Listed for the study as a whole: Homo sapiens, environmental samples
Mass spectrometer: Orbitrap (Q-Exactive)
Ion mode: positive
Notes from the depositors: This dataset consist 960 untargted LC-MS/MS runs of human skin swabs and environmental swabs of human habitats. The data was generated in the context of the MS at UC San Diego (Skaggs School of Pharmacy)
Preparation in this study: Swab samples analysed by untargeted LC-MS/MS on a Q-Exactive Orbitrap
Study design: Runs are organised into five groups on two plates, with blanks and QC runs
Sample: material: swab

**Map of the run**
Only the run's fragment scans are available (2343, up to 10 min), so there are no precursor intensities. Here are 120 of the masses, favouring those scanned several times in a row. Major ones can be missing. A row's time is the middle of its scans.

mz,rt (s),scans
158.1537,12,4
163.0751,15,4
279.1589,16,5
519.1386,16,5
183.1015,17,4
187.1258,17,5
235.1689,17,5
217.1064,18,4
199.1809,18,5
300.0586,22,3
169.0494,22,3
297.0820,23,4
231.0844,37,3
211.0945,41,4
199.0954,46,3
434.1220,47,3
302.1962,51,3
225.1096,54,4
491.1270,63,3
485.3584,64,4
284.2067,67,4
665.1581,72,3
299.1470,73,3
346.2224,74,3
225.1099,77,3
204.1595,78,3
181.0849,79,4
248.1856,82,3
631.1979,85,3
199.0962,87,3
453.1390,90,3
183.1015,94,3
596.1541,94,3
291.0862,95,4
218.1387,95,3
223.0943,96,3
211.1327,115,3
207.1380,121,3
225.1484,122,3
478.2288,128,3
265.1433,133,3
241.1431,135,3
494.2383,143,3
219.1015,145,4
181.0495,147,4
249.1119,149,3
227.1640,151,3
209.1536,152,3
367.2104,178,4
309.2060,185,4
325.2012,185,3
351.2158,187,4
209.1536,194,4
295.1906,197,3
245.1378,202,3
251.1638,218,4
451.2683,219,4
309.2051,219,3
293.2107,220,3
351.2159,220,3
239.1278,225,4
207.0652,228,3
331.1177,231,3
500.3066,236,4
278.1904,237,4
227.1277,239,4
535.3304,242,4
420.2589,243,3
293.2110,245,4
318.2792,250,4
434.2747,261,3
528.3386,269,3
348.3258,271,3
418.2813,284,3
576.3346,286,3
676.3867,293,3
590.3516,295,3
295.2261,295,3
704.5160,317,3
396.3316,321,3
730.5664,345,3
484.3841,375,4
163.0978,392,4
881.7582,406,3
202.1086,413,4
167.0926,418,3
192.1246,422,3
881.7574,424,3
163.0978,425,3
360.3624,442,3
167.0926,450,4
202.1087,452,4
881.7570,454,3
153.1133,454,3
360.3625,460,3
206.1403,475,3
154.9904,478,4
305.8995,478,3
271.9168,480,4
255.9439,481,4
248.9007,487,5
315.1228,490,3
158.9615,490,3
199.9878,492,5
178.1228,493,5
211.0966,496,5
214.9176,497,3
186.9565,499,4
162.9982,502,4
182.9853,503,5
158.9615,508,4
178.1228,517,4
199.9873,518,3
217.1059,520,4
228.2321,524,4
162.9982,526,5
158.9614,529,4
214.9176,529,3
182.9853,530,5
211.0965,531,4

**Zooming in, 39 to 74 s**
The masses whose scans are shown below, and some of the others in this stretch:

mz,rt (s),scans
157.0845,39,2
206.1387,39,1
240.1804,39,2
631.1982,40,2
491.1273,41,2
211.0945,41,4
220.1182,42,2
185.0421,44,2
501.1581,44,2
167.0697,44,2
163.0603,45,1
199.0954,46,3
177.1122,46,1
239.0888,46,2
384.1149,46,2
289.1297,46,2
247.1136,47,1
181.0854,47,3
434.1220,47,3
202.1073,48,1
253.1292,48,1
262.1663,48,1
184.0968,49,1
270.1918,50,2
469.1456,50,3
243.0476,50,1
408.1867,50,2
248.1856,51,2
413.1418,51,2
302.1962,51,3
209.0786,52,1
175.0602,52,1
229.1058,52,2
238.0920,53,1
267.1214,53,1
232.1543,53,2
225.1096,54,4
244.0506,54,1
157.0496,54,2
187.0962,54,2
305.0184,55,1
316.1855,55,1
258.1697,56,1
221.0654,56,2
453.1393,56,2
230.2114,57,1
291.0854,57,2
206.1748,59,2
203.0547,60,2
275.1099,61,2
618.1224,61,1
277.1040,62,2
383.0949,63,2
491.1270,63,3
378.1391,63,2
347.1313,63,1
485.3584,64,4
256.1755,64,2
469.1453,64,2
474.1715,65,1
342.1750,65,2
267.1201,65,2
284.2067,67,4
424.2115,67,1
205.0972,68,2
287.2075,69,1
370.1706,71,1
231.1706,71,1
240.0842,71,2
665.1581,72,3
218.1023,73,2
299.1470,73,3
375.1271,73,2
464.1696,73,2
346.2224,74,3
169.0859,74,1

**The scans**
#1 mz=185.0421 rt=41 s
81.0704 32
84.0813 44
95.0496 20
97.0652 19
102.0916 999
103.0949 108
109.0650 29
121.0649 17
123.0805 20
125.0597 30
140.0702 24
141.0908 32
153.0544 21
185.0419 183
The ion is C6H10NaO5+. This ion alone may not settle the call. Some main peaks are unassigned, so the spectrum may be mixed.

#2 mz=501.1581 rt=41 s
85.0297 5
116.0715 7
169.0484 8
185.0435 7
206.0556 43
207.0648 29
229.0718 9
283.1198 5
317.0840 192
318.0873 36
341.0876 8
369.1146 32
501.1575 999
[M+Na]+ of C20H30O13; a weak lead is COc1cc(OC)c(OC2OC(COC3OCC(O)(CO)C3O)C(O)C(O)C2O)c(OC)c1 or something close to it. Estimated probability 0.50. Likely class: Organooxygen compounds.
Assigned peaks:
- 206.0556 C9H11NaO4+•
- 207.0648 C11H11O4+
- 229.0718 C10H13O6+
- 317.0840 C11H18NaO9+
- 341.0876 C15H17O9+
- 501.1575 C20H30NaO13+ precursor

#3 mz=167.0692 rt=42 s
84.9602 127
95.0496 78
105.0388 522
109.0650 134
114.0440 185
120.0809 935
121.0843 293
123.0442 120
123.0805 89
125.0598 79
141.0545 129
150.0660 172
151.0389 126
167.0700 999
Small ions: 141.0545 C7H9O3+, 125.0598 C7H9O2+, 123.0805 C8H11O+, 123.0442 C7H7O2+, 109.0650 C7H9O+, 95.0496 C6H7O+.

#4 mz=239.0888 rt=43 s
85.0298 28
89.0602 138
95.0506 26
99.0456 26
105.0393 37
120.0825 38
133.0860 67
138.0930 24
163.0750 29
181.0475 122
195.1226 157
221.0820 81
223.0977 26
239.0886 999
Small ions: 133.0860 C6H13O3+, 89.0602 C4H9O2+.

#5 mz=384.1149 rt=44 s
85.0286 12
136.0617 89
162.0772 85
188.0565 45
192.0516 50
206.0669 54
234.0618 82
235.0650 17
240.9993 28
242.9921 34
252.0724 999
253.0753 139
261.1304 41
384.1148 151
[M+H]+ of S-N6-succinyladenosine (C14H17N5O8); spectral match. O=C(O)CC(Nc1ncnc2c1ncn2C1OC(CO)C(O)C1O)C(=O)O. Compound class: Nucleosides, nucleotides, and analogues / Purine nucleosides.
Assigned peaks:
- 85.0286 C4H5O2+
- 136.0617 C5H6N5+ protonated adenine
- 384.1148 C14H18N5O8+ precursor

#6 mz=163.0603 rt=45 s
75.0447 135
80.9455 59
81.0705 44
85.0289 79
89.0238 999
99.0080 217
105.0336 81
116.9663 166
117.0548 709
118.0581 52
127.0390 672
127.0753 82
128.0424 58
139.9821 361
The ion is C6H11O5+. Estimated probability 1.00.
Assigned peaks:
- 75.0447 C3H7O2+
- 85.0289 C4H5O2+
- 89.0238 C3H5O3+
- 99.0080 C4H3O3+
- 117.0548 C5H9O3+
- 127.0390 C6H7O3+

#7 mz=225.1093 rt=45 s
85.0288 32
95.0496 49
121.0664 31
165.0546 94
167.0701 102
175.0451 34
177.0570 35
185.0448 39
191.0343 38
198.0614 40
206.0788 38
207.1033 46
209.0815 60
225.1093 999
Small ions: 85.0288 C4H5O2+.

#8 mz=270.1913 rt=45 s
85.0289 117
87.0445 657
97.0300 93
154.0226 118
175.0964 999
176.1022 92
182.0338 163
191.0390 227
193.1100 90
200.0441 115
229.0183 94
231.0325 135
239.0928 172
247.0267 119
Likely formula C11H24O6 ([M+NH4]+, ion C11H28NO6+). A better scan would help confirm this. Estimated probability 0.74.
Assigned peaks:
- 85.0289 C4H5O2+
- 87.0445 C4H7O2+
- 175.0964 C8H15O4+

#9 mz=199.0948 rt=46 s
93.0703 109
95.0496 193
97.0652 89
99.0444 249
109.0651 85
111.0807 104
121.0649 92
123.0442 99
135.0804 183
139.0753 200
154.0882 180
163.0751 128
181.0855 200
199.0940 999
Losses from the precursor: H2O to 181.0855, 2 H2O to 163.0751. Small ions: 135.0804 C9H11O+, 123.0442 C7H7O2+, 121.0649 C8H9O+, 111.0807 C7H11O+, 109.0651 C7H9O+.

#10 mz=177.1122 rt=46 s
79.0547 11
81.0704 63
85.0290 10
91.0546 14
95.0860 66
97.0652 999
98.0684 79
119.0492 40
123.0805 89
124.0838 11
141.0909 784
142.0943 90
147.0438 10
Likely formula C8H16O4 ([M+H]+, ion C8H17O4+). Estimated probability 0.97.
Possible structures for C8H16O4 [M+H]+ (probability):
- CC(O)C1(O)CCC(O)OC1C (in silico) 18%
- 2,3-Dihydropyrenophorolic acid, CC(O)CCC(O)CCC(=O)O 4%
- not listed 78%
Assigned peaks:
- 81.0704 C6H9+
- 95.0860 C7H11+
- 97.0652 C6H9O+
- 123.0805 C8H11O+
- 141.0909 C8H13O2+

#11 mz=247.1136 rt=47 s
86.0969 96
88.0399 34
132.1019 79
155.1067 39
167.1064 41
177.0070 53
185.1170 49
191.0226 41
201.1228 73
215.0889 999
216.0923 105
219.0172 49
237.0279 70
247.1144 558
Losses from the precursor: CH4O to 215.0889.

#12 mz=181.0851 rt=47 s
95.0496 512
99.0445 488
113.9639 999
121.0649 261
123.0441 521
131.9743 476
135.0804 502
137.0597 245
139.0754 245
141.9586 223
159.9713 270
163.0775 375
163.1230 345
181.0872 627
Tentative composition C10H13O3+. Estimated probability 0.67.
Assigned peaks:
- 95.0496 C6H7O+
- 99.0445 C5H7O2+
- 121.0649 C8H9O+
- 123.0441 C7H7O2+
- 135.0804 C9H11O+
- 137.0597 C8H9O2+
- 139.0754 C8H11O2+
- 181.0872 C10H13O3+ precursor

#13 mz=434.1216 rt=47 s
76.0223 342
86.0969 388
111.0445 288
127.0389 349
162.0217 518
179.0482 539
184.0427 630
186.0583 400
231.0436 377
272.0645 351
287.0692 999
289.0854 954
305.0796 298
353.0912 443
Tentative composition C16H24N3O9S+. A better scan would help confirm this. Estimated probability 0.67.
Assigned peaks:
- 76.0223 C2H6NS+
- 86.0969 C5H12N+
- 111.0445 C6H7O2+
- 127.0389 C6H7O3+
- 162.0217 C5H8NO3S+
- 179.0482 C5H11N2O3S+
- 184.0427 C8H10NO2S+
- 186.0583 C8H12NO2S+
- 231.0436 C8H11N2O4S+
- 272.0645 C10H12N2O7+•
- 287.0692 C11H15N2O5S+
- 289.0854 C11H17N2O5S+
- 305.0796 C11H17N2O6S+
- 353.0912 C13H21O9S+

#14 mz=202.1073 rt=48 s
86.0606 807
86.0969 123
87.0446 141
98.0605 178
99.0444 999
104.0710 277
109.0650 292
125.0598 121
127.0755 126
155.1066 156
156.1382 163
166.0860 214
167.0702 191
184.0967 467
The ion is C9H16NO4+. Estimated probability 1.00.
Assigned peaks:
- 86.0606 C4H8NO+
- 86.0969 C5H12N+
- 87.0446 C4H7O2+
- 98.0605 C5H8NO+
- 99.0444 C5H7O2+
- 104.0710 C4H10NO2+
- 109.0650 C7H9O+
- 125.0598 C7H9O2+
- 127.0755 C7H11O2+
- 166.0860 C9H12NO2+
- 167.0702 C9H11O3+
- 184.0967 C9H14NO3+

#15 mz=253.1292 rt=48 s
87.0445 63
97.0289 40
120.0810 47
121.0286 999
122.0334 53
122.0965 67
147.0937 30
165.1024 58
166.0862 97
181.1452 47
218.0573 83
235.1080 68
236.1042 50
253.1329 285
Likely formula C11H16N4O3 ([M+H]+, ion C11H17N4O3+). Estimated probability 0.79.
Assigned peaks:
- 87.0445 C4H7O2+
- 120.0810 C8H10N+
- 121.0286 C7H5O2+
- 122.0965 C8H12N+
- 165.1024 C9H13N2O+
- 166.0862 C9H12NO2+
- 181.1452 C9H17N4+
- 236.1042 C11H14N3O3+
- 253.1329 C11H17N4O3+ precursor

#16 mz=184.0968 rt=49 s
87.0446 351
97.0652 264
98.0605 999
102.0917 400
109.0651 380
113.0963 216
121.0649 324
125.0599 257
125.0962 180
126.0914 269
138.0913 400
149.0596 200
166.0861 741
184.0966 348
The ion is C9H14NO3+. Estimated probability 0.99.
Assigned peaks:
- 87.0446 C4H7O2+
- 97.0652 C6H9O+
- 98.0605 C5H8NO+
- 102.0917 C5H12NO+
- 109.0651 C7H9O+
- 113.0963 C7H13O+
- 121.0649 C8H9O+
- 125.0599 C7H9O2+
- 125.0962 C8H13O+
- 126.0914 C7H12NO+
- 138.0913 C8H12NO+
- 149.0596 C9H9O2+
- 166.0861 C9H12NO2+
- 184.0966 C9H14NO3+ precursor

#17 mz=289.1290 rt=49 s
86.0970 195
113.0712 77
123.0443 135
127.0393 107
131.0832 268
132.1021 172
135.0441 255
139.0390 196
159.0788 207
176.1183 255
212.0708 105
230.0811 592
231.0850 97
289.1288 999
The ion is C14H17N4O3+. Estimated probability 0.93.
Assigned peaks:
- 86.0970 C5H12N+
- 113.0712 C5H9N2O+
- 123.0443 C7H7O2+
- 127.0393 C6H7O3+
- 135.0441 C8H7O2+
- 139.0390 C7H7O3+
- 159.0788 C9H9N3+•
- 176.1183 C10H14N3+
- 212.0708 C13H10NO2+
- 230.0811 C13H12NO3+
- 289.1288 C14H17N4O3+ precursor

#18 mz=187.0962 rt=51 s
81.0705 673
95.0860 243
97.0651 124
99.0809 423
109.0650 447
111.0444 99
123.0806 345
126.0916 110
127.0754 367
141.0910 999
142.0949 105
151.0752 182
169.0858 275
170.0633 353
The ion is C9H15O4+. Estimated probability 1.00.
Assigned peaks:
- 81.0705 C6H9+
- 95.0860 C7H11+
- 97.0651 C6H9O+
- 99.0809 C6H11O+
- 109.0650 C7H9O+
- 111.0444 C6H7O2+
- 123.0806 C8H11O+
- 127.0754 C7H11O2+
- 141.0910 C8H13O2+
- 151.0752 C9H11O2+
- 169.0858 C9H13O3+

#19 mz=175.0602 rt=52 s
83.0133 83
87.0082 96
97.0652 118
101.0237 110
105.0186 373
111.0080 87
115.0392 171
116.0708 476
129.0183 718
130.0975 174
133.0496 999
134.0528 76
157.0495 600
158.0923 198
Likely formula C7H10O5 ([M+H]+, ion C7H11O5+). Estimated probability 0.94.
Assigned peaks:
- 83.0133 C4H3O2+
- 87.0082 C3H3O3+
- 97.0652 C6H9O+
- 101.0237 C4H5O3+
- 105.0186 C3H5O4+
- 111.0080 C5H3O3+
- 115.0392 C5H7O3+
- 129.0183 C5H5O4+
- 133.0496 C5H9O4+
- 157.0495 C7H9O4+

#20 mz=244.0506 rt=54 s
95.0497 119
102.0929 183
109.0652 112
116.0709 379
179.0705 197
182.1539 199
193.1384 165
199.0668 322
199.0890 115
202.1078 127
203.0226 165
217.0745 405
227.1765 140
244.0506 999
Small ions: 116.0709 C5H10NO2+, 109.0652 C7H9O+, 95.0497 C6H7O+.

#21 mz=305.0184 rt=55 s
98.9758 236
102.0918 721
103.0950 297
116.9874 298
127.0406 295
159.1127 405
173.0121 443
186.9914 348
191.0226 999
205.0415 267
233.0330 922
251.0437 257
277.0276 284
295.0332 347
Likely metal adduct ion. Estimated probability 0.56.

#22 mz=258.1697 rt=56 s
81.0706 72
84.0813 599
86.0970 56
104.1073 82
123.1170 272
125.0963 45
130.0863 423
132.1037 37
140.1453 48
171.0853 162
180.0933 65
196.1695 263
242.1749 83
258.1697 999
Tentative composition C13H24NO4+. Estimated probability 0.59.
Assigned peaks:
- 81.0706 C6H9+
- 84.0813 C5H10N+
- 86.0970 C5H12N+
- 104.1073 C5H14NO+
- 123.1170 C9H15+
- 125.0963 C8H13O+
- 130.0863 C6H12NO2+
- 196.1695 C12H22NO+
- 258.1697 C13H24NO4+ precursor

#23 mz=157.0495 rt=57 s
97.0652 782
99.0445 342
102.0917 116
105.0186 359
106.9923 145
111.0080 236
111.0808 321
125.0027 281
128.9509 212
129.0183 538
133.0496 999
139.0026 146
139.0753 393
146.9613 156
Appears at about the same time as scan 19, and the two masses fit one molecule, C7H10O5, as [M+H]+ there and [M+H-H2O]+ here. The ion is then C7H9O4+.

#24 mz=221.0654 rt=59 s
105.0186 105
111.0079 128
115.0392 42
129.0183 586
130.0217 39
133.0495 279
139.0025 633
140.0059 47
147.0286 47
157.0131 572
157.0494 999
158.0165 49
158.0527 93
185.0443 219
Likely formula C8H12O7 ([M+H]+, ion C8H13O7+). Estimated probability 0.99. Likely class: Carboxylic acids and derivatives.
Possible structures for C8H12O7 [M+H]+ (probability):
- 2-(2-ethoxy-2-oxoethyl)-2-hydroxybutanedioic acid, CCOC(=O)CC(O)(CC(=O)O)C(=O)O 6%
- CCOC(=O)C1OC(=O)C(O)C(O)C1O 5%
- 3-ethoxycarbonyl-2,3-dihydroxy-4-oxopentanoic acid, CCOC(=O)C(O)(C(C)=O)C(O)C(=O)O 4%
- 3-ethoxycarbonyl-3-hydroxypentanedioic acid, CCOC(=O)C(O)(CC(=O)O)CC(=O)O 4%
- not listed 81%
Assigned peaks:
- 105.0186 C3H5O4+
- 111.0079 C5H3O3+
- 115.0392 C5H7O3+
- 129.0183 C5H5O4+
- 133.0495 C5H9O4+
- 147.0286 C5H7O5+
- 157.0131 C6H5O5+
- 157.0494 C7H9O4+
- 185.0443 C8H9O5+

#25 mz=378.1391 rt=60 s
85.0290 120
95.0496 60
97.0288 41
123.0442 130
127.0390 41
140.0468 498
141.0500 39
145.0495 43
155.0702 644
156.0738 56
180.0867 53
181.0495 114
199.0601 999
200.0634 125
[M+NH4]+ of C15H20O10: Glucosyringic acid, COc1cc(C(=O)O)cc(OC)c1OC1OC(CO)C(O)C(O)C1O, or an isomer much like it. Estimated probability 0.94. Likely class: Tannins.
Possible structures for C15H20O10 [M+NH4]+ (probability):
- Glucosyringic acid, COc1cc(C(=O)O)cc(OC)c1OC1OC(CO)C(O)C(O)C1O 40%
- Benzoic acid + 1O, 2MeO, O-Hex, COc1cc(C(=O)OC2OC(CO)C(O)C(O)C2O)cc(OC)c1O 12%
- not listed 48%
Assigned peaks:
- 85.0290 C4H5O2+
- 95.0496 C6H7O+
- 97.0288 C5H5O2+
- 123.0442 C7H7O2+
- 127.0390 C6H7O3+
- 140.0468 C7H8O3+•
- 145.0495 C6H9O4+
- 155.0702 C8H11O3+
- 180.0867 C6H14NO5+
- 181.0495 C9H9O4+
- 199.0601 C9H11O5+

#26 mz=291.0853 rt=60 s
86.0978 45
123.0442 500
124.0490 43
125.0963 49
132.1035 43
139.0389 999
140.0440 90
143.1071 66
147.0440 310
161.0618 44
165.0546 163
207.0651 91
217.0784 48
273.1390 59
[M+H]+ of C15H14O6. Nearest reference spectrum epicatechin, Oc1cc(O)c2c(c1)OC(c1ccc(O)c(O)c1)C(O)C2; the fit is partial, so an isomer is as likely. Could also be 3`,4,4`,5,7-Pentahydroxyflavan (Oc1cc(O)c2c(c1)OC(c1ccc(O)c(O)c1)CC2O). Class: Phenylpropanoids and polyketides > Flavonoids.
Assigned peaks:
- 123.0442 C7H7O2+
- 139.0389 C7H7O3+
- 147.0440 C9H7O2+
- 165.0546 C9H9O3+
- 207.0651 C11H11O4+

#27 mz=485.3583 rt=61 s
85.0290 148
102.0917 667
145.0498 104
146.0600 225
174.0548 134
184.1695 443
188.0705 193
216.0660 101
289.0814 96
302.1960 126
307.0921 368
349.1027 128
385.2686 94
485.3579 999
Likely formula C26H48N2O6 ([M+H]+, ion C26H49N2O6+). Estimated probability 0.97.
Possible structures for C26H48N2O6 [M+H]+ (probability):
- CC1(C)CC(OC(=O)CCC(=O)OC2CC(C)(C)N(CCO)C(C)(C)C2)CC(C)(C)N1CCO 15%
- CC(O)N1C(C)(C)CC(OC(=O)CCC(=O)OC2CC(C)(C)N(C(C)O)C(C)(C)C2)CC1(C)C 3%
- not listed 82%
Assigned peaks:
- 85.0290 C4H5O2+
- 102.0917 C5H12NO+
- 145.0498 C6H9O4+
- 146.0600 C9H8NO+
- 174.0548 C10H8NO2+
- 184.1695 C11H22NO+
- 188.0705 C11H10NO2+
- 216.0660 C12H10NO3+
- 302.1960 C15H28NO5+
- 485.3579 C26H49N2O6+ precursor

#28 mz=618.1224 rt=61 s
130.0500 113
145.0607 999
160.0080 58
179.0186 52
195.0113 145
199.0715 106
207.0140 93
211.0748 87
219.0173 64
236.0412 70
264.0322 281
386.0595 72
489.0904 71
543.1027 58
Small ions: 145.0607 C5H9N2O3+, 130.0500 C5H8NO3+.

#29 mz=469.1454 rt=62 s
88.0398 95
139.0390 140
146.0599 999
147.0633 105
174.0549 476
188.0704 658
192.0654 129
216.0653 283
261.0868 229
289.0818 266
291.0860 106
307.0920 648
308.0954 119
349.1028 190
Likely formula C20H24N2O11 ([M+H]+, ion C20H25N2O11+). Estimated probability 0.96.
Possible structures for C20H24N2O11 [M+H]+ (probability):
- O=C(O)CC(NC(=O)CC1C(=O)N(C2OC(CO)C(O)C(O)C2O)c2ccccc21)C(=O)O 19%
- not listed 81%
Assigned peaks:
- 88.0398 C3H6NO2+
- 139.0390 C7H7O3+
- 146.0599 C9H8NO+
- 174.0549 C10H8NO2+
- 188.0704 C11H10NO2+
- 192.0654 C10H10NO3+
- 216.0653 C12H10NO3+
- 261.0868 C13H13N2O4+
- 289.0818 C14H13N2O5+
- 291.0860 C15H15O6+
- 307.0920 C14H15N2O6+
- 349.1028 C16H17N2O7+

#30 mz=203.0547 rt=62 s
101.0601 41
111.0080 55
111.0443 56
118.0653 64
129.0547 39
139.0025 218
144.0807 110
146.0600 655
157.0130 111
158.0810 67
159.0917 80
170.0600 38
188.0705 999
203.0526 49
The ion is C8H11O6+. A better scan would help confirm this. Some main peaks are unassigned, so the spectrum may be mixed.

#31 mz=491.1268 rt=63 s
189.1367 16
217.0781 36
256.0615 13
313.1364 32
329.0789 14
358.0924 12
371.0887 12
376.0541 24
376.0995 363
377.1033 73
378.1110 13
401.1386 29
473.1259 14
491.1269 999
Elutes with scan 29, and the two masses fit one molecule, C20H24N2O11, as [M+H]+ there and [M+Na]+ here. That would make the ion C20H24N2NaO11+.
Possible structures for C20H24N2O11 [M+Na]+ (probability):
- O=C(O)CC(NC(=O)CC1C(=O)N(C2OC(CO)C(O)C(O)C2O)c2ccccc21)C(=O)O 16%
- O=C(O)CC(NC(=O)Cc1c[nH]c2cc(OC3OC(CO)C(O)C(O)C3O)ccc12)C(=O)O (in silico) 13%
- O=C(O)CC(NC(=O)Cc1c[nH]c2ccc(OC3OC(CO)C(O)C(O)C3O)cc12)C(=O)O (in silico) 4%
- not listed 67%
Assigned peaks:
- 189.1367 C10H18N2Na+
- 376.0995 C16H19NNaO8+
- 491.1269 C20H24N2NaO11+ precursor

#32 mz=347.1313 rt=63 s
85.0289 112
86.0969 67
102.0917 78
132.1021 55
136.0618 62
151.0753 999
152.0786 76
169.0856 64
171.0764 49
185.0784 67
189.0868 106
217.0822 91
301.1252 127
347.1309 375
Small ions: 136.0618 C5H6N5+, 132.1021 C6H14NO2+, 102.0917 C5H12NO+, 86.0969 C5H12N+, 85.0289 C4H5O2+.

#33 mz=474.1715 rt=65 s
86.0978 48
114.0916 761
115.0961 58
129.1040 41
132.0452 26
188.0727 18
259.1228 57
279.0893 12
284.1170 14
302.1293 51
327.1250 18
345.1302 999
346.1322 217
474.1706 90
[M+H]+ of C20H23N7O7; best candidate, uncertain: Folinic acid, Nc1nc(=O)c2c([nH]1)NCC(CNc1ccc(C(=O)NC(CCC(=O)O)C(=O)O)cc1)N2C=O. Estimated probability 0.54.
Possible structures for C20H23N7O7 [M+H]+ (probability):
- Folinic acid, Nc1nc(=O)c2c([nH]1)NCC(CNc1ccc(C(=O)NC(CCC(=O)O)C(=O)O)cc1)N2C=O 54%
- CN1C(=O)c2nc(N)nc(=O)n2CC1CNc1ccc(C(=O)NC(CCC(=O)O)C(=O)O)cc1 15%
- 10-Formyltetrahydrofolate, Nc1nc2c(c(=O)[nH]1)NC(CN(C=O)c1ccc(C(=O)NC(CCC(=O)O)C(=O)O)cc1)CN2 5%
- Nc1nc(O)c2c(n1)NC(CNc1ccc(C(=O)NC(CCC(=O)O)C(=O)O)cc1)CN2C=O 5%
- not listed 21%
Assigned peaks:
- 114.0916 C6H12NO+
- 345.1302 C15H17N6O4+
- 474.1706 C20H24N7O7+ precursor

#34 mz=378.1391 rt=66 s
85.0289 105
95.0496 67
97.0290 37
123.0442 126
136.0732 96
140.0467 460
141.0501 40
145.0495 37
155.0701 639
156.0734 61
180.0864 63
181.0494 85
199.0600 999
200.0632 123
[M+NH4]+ of C15H20O10: Glucosyringic acid, COc1cc(C(=O)O)cc(OC)c1OC1OC(CO)C(O)C(O)C1O, or an isomer much like it. Estimated probability 0.94. Likely class: Tannins.
Possible structures for C15H20O10 [M+NH4]+ (probability):
- Glucosyringic acid, COc1cc(C(=O)O)cc(OC)c1OC1OC(CO)C(O)C(O)C1O 40%
- Benzoic acid + 1O, 2MeO, O-Hex, COc1cc(C(=O)OC2OC(CO)C(O)C(O)C2O)cc(OC)c1O 12%
- not listed 48%
Assigned peaks:
- 85.0289 C4H5O2+
- 95.0496 C6H7O+
- 123.0442 C7H7O2+
- 140.0467 C7H8O3+•
- 155.0701 C8H11O3+
- 180.0864 C6H14NO5+
- 181.0494 C9H9O4+
- 199.0600 C9H11O5+

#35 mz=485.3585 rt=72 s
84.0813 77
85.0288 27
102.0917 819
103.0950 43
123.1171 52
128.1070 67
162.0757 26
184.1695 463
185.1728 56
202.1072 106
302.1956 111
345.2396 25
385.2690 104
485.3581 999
Likely formula C26H48N2O6 ([M+H]+, ion C26H49N2O6+). Estimated probability 0.97. Likely class: Piperidines.
Possible structures for C26H48N2O6 [M+H]+ (probability):
- CC1(C)CC(OC(=O)CCC(=O)OC2CC(C)(C)N(CCO)C(C)(C)C2)CC(C)(C)N1CCO 49%
- CCON1C(C)(C)CC(OC(=O)CCC(=O)OC2CC(C)(C)N(OCC)C(C)(C)C2)CC1(C)C 5%
- not listed 46%
Assigned peaks:
- 84.0813 C5H10N+
- 102.0917 C5H12NO+
- 123.1171 C9H15+
- 128.1070 C7H14NO+
- 184.1695 C11H22NO+
- 202.1072 C9H16NO4+
- 302.1956 C15H28NO5+
- 385.2690 C20H37N2O5+
- 485.3581 C26H49N2O6+ precursor

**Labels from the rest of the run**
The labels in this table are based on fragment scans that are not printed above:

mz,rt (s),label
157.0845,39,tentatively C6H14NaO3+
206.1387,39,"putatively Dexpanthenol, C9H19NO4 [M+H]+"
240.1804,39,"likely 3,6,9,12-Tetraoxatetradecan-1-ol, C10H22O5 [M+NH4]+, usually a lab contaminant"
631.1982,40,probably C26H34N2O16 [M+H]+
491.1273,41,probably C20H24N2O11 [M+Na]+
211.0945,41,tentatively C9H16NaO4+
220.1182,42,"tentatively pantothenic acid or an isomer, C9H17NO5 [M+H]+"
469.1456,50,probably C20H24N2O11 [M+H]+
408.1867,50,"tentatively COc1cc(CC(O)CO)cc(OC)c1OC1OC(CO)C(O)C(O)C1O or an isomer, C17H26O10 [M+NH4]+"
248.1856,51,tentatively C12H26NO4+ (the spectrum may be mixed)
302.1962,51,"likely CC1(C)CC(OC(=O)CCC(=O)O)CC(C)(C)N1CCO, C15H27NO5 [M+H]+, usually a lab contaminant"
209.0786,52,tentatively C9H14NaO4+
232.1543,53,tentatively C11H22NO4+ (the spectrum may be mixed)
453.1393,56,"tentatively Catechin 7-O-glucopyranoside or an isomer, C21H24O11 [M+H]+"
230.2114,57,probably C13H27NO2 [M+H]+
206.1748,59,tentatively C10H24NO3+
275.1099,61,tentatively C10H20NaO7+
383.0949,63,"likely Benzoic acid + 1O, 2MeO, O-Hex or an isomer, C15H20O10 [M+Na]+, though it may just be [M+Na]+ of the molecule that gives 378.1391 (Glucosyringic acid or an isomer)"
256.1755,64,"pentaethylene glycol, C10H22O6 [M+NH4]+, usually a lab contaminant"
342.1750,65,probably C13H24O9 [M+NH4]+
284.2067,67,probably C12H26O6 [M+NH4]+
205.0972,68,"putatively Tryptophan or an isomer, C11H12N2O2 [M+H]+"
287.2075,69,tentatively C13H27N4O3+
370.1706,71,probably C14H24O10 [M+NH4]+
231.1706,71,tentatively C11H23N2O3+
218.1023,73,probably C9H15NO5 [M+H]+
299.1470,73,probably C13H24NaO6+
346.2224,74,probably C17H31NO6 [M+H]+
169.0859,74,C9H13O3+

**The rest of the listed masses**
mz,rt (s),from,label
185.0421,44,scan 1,probably C6H10NaO5+ (the spectrum may be mixed)
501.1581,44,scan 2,"tentatively COc1cc(OC)c(OC2OC(COC3OCC(O)(CO)C3O)C(O)C(O)C2O)c(OC)c1 or an isomer, C20H30O13 [M+Na]+"
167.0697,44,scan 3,unassigned
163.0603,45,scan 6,C6H11O5+
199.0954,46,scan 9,unassigned
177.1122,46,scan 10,probably C8H16O4 [M+H]+
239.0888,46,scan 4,unassigned
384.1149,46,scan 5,"putatively S-N6-succinyladenosine, C14H17N5O8 [M+H]+"
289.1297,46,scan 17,C14H17N4O3+
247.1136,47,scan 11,unassigned
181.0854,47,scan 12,tentatively C10H13O3+
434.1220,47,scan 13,tentatively C16H24N3O9S+
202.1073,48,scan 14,C9H16NO4+
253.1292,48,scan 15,probably C11H16N4O3 [M+H]+
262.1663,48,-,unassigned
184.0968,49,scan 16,C9H14NO3+
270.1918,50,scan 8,probably C11H24O6 [M+NH4]+
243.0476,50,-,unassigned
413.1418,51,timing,probably [M+Na]+ of the molecule that gives 408.1867 (tentatively COc1cc(CC(O)CO)cc(OC)c1OC1OC(CO)C(O)C(O)C1O or an isomer)
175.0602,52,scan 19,probably C7H10O5 [M+H]+
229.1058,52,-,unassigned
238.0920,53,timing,probably [M+NH4]+ of the molecule that gives 221.0654 (C8H12O7)
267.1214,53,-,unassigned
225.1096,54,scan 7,unassigned
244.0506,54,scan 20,unassigned
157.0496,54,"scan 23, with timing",probably [M+H-H2O]+ of the molecule that gives 175.0602 (C7H10O5)
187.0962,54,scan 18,C9H15O4+
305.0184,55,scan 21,probably a metal adduct ion
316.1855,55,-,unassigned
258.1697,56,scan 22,tentatively C13H24NO4+
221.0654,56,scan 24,probably C8H12O7 [M+H]+
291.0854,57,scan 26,"tentatively epicatechin or an isomer, C15H14O6 [M+H]+"
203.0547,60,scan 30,probably C8H11O6+ (the spectrum may be mixed)
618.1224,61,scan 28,unassigned
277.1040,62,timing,"probably [M+K]+ of the molecule that gives 256.1755 (pentaethylene glycol), usually a lab contaminant"
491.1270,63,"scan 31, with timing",probably [M+Na]+ of the molecule that gives 469.1453 (C20H24N2O11)
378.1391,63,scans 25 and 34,"Glucosyringic acid or an isomer, C15H20O10 [M+NH4]+"
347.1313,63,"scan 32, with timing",probably [M+Na]+ of the molecule that gives 342.1750 (C13H24O9)
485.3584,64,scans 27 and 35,probably C26H48N2O6 [M+H]+
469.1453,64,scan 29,probably C20H24N2O11 [M+H]+
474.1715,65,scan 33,"tentatively Folinic acid, C20H23N7O7 [M+H]+"
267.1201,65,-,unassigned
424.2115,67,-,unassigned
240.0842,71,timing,probably [M+Na]+ of the molecule that gives 218.1023 (C9H15NO5)
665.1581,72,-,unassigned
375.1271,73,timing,probably [M+Na]+ of the molecule that gives 370.1706 (C14H24O10)
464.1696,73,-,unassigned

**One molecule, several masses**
- At 50 s, 2 masses probably come from one molecule, tentatively COc1cc(CC(O)CO)cc(OC)c1OC1OC(CO)C(O)C(O)C1O or an isomer (C17H26O10): 408.1867 [M+NH4]+ and 413.1418 [M+Na]+.
- At 52 s, 2 masses probably come from one molecule, C7H10O5: 175.0602 [M+H]+ and 157.0496 [M+H-H2O]+.
- At 56 s, 2 masses probably come from one molecule, C8H12O7: 221.0654 [M+H]+ and 238.0920 [M+NH4]+.
- At 64 s, 2 masses probably come from one molecule, pentaethylene glycol (C10H22O6), usually a lab contaminant: 256.1755 [M+NH4]+ and 277.1040 [M+K]+.
- At 64 s, 2 masses probably come from one molecule, C20H24N2O11: 469.1453 [M+H]+ and 491.1270 [M+Na]+.
- At 65 s, 2 masses probably come from one molecule, C13H24O9: 342.1750 [M+NH4]+ and 347.1313 [M+Na]+.
- At 71 s, 2 masses probably come from one molecule, C14H24O10: 370.1706 [M+NH4]+ and 375.1271 [M+Na]+.
- At 73 s, 2 masses probably come from one molecule, C9H15NO5: 218.1023 [M+H]+ and 240.0842 [M+Na]+.